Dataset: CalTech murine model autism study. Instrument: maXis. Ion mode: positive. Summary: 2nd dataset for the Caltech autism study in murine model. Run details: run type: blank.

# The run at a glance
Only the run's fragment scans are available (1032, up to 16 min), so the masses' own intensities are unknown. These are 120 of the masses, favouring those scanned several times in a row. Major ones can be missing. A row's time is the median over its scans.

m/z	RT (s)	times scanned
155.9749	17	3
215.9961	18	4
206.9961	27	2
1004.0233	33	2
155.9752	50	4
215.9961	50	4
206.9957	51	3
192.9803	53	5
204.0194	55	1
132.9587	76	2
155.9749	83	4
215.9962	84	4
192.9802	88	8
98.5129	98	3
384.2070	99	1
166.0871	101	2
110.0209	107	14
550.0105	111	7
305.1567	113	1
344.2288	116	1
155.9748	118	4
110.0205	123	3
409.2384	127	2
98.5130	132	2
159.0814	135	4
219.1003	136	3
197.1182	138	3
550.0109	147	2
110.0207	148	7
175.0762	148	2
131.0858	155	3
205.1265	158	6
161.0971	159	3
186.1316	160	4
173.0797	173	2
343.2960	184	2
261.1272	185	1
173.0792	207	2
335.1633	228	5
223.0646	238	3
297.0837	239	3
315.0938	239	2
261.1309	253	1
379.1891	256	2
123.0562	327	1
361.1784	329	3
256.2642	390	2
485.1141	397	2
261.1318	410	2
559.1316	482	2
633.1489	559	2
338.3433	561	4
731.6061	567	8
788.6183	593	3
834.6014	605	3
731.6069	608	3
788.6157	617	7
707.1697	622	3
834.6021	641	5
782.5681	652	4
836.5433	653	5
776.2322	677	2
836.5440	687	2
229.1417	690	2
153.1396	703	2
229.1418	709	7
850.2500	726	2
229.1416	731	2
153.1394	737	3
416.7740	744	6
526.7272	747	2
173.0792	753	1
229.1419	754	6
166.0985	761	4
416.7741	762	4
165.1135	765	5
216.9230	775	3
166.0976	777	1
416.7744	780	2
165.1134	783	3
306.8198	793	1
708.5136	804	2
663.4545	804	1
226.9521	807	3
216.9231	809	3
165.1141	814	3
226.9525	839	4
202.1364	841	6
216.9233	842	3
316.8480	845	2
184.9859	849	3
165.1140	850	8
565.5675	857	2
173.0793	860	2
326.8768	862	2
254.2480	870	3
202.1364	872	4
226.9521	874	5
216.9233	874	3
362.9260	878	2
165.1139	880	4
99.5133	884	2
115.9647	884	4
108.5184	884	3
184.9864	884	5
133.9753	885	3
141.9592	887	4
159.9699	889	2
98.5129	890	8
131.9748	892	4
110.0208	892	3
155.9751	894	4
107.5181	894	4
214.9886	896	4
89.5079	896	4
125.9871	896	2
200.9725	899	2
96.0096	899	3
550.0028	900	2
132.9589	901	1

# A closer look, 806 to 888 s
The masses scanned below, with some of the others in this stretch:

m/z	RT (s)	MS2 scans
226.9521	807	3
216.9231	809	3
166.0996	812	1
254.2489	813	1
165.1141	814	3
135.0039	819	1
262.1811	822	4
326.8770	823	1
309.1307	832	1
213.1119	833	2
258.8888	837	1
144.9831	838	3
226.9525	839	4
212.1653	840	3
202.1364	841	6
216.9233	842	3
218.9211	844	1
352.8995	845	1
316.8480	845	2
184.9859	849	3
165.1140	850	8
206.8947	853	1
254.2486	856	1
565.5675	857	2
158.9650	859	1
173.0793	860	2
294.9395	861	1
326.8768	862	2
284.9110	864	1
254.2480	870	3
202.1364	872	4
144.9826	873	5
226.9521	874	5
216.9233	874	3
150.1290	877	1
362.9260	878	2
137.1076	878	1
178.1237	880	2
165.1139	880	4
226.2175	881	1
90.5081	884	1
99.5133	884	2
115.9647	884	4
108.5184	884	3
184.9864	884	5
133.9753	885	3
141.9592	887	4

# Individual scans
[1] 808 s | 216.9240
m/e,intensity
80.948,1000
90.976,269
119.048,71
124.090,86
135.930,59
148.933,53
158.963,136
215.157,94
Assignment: Reads as salt cluster ion (C2H2O4ClNa4+). (p = 0.97)

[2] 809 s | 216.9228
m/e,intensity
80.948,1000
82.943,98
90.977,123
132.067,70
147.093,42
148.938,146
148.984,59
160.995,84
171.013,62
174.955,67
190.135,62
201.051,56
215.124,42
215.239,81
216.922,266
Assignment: Reads as salt cluster ion (C2H2O4ClNa4+). This scan alone may not settle the call. (p = 0.95)

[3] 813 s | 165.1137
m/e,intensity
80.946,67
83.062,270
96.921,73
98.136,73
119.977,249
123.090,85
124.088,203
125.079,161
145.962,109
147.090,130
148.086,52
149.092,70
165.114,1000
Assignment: Tentative composition C8H13N4+. This scan alone may not settle the call.

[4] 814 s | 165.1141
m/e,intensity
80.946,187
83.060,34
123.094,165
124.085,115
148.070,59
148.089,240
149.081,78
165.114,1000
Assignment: Tentative composition C8H13N4+. This scan alone may not settle the call.

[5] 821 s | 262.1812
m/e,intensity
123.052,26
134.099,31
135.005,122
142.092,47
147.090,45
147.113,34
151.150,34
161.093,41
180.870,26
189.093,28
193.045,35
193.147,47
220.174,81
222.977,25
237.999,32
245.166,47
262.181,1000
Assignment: Tentative composition C16H24NO2+. This scan alone may not settle the call.

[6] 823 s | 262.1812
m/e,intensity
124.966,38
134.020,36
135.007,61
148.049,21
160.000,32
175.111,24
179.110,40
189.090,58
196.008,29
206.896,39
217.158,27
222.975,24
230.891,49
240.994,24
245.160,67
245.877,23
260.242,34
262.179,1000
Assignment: Tentative composition C16H24NO2+. This scan alone may not settle the call.

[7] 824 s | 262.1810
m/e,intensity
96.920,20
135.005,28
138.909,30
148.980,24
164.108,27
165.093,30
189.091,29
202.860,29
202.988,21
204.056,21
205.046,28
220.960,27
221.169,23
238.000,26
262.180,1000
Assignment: Tentative composition C16H24NO2+. This scan alone may not settle the call.

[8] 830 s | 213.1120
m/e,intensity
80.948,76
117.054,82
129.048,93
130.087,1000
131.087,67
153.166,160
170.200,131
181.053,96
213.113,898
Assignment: Unassigned.

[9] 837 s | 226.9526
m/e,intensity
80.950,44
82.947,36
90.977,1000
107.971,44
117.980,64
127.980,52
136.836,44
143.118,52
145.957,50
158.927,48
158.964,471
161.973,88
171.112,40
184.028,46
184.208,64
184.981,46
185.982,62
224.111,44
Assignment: Reads as salt cluster ion. (p = 0.80)

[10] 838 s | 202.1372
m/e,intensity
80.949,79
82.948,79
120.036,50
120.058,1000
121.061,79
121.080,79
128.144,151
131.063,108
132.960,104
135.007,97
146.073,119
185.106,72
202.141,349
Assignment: Losses from the precursor: C4H8 to 146.073. Ranked ion formulas (unconfirmed): C9H20N3S+, score 0.12.

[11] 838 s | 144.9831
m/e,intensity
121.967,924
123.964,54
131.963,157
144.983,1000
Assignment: Reads as inorganic or metal-containing ion. This scan alone may not settle the call. (p = 0.70)

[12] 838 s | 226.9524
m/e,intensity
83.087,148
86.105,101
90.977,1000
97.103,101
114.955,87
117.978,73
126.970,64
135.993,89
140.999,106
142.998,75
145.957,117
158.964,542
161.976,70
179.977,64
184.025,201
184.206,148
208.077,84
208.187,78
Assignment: Reads as salt cluster ion. This scan alone may not settle the call. (p = 0.95)

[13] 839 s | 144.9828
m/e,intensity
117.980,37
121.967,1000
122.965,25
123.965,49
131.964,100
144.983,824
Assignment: Reads as inorganic or metal-containing ion. This scan alone may not settle the call. (p = 0.74)

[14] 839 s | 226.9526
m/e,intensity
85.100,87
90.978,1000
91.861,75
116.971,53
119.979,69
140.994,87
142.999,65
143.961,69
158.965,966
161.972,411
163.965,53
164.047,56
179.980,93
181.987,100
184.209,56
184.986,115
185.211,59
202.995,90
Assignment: Reads as salt cluster ion. (p = 0.80)

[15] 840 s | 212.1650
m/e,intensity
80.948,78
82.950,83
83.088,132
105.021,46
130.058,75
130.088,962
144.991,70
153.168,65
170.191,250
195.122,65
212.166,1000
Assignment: The ion is C12H22NO2+. This scan alone may not settle the call.

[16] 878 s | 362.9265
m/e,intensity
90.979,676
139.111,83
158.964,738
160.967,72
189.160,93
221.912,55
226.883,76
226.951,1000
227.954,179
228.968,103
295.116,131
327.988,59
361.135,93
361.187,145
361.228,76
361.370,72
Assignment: Reads as salt cluster ion. (p = 0.80)

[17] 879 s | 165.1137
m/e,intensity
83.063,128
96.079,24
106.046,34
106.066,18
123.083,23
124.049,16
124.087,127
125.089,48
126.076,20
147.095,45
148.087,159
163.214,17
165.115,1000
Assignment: Tentative composition C8H13N4+. This scan alone may not settle the call.

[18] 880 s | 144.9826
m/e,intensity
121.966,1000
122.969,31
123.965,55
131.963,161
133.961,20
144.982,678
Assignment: Tentative composition C5H2N2NaS+. The call may need more than this one scan. Some main peaks are unassigned, so the spectrum may be mixed.

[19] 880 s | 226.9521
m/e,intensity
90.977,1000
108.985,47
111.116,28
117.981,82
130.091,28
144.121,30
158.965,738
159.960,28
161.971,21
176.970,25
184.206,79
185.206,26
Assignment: Reads as salt cluster ion. (p = 0.97)

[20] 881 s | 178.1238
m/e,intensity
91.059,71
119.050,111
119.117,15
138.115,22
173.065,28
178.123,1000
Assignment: Tentative composition C11H16NO+. This scan alone may not settle the call.

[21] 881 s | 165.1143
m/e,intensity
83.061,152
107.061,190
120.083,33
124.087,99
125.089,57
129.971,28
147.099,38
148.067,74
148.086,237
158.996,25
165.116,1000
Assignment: The ion at 83.061 would be the monomer if this is a proton-bound dimer. Ranked ion formulas (unconfirmed): C8H13N4+, score 0.90. Under C8H13N4+: assigned product ions: 148.086 C8H10N3+, 124.087 C6H10N3+, 107.061 C6H7N2+, 83.061 C4H7N2+.

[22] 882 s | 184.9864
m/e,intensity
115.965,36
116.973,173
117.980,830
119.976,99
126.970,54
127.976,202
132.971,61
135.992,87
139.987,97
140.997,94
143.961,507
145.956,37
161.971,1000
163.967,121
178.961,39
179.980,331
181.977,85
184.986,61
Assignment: Reads as inorganic or metal-containing ion. (p = 0.80)

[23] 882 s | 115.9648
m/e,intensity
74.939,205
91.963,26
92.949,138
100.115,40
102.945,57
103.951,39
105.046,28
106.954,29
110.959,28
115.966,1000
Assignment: Reads as inorganic or metal-containing ion. (p = 0.80)

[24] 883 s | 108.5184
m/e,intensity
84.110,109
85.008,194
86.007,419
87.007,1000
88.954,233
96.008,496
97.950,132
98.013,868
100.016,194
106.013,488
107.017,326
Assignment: Not annotated.

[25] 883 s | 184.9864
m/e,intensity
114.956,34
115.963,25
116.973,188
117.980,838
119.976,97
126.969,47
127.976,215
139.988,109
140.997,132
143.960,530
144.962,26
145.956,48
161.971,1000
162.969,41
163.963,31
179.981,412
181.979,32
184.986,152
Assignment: Reads as inorganic or metal-containing ion. (p = 0.80)

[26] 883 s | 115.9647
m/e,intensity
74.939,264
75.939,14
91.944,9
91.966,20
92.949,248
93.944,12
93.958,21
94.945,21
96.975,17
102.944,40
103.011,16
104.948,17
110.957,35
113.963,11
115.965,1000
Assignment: Reads as inorganic or metal-containing ion. (p = 0.80)

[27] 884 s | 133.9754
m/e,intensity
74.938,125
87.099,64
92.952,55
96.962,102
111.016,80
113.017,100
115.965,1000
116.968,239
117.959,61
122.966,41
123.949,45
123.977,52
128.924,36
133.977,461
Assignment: Reads as inorganic or metal-containing ion. (p = 0.80)

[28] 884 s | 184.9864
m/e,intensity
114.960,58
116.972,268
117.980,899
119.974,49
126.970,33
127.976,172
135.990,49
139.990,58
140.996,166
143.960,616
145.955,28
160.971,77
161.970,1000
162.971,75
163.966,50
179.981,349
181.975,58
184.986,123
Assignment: Reads as inorganic or metal-containing ion. (p = 0.80)

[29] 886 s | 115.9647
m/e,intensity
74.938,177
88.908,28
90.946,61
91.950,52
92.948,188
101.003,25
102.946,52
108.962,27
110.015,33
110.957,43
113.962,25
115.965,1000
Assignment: Reads as inorganic or metal-containing ion. (p = 0.80)

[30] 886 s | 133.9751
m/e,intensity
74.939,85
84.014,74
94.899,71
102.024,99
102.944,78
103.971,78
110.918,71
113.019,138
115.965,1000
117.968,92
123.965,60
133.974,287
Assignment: Reads as inorganic or metal-containing ion. (p = 0.80)

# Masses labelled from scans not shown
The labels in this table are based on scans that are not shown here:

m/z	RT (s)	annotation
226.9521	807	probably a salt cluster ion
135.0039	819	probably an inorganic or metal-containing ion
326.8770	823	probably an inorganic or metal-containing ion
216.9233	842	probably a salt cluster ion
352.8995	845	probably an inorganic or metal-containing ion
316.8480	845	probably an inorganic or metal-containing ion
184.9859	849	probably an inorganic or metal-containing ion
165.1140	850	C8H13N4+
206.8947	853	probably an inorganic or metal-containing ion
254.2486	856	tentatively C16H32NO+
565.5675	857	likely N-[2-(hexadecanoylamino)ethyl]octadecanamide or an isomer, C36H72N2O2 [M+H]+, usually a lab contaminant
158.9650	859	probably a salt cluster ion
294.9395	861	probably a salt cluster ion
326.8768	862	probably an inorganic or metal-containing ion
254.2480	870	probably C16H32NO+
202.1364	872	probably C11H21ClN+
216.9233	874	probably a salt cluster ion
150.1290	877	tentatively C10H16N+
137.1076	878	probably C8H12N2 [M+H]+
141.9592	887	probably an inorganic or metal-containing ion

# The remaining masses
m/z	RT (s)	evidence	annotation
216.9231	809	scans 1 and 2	probably a salt cluster ion
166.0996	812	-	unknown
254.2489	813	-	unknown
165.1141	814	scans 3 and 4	tentatively C8H13N4+
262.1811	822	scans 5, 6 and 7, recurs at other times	tentatively C16H24NO2+ (perhaps background, or a peak's tail)
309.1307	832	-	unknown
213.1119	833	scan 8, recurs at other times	unknown (perhaps background, or a peak's tail)
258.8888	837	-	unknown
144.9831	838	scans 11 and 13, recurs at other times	probably an inorganic or metal-containing ion (perhaps background, or a peak's tail)
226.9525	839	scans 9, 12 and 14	probably a salt cluster ion
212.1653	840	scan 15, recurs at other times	probably C12H22NO2+ (perhaps background, or a peak's tail)
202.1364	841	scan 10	unknown
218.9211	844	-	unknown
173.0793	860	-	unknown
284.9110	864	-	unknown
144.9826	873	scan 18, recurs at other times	tentatively C5H2N2NaS+ (the spectrum may be mixed) (perhaps background, or a peak's tail)
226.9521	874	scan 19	probably a salt cluster ion
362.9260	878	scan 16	probably a salt cluster ion
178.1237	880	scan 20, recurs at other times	tentatively C11H16NO+ (perhaps background, or a peak's tail)
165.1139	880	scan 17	tentatively C8H13N4+
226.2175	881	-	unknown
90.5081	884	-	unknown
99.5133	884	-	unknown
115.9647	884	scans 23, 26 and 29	probably an inorganic or metal-containing ion
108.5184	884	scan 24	unknown
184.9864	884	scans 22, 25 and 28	probably an inorganic or metal-containing ion
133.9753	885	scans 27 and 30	probably an inorganic or metal-containing ion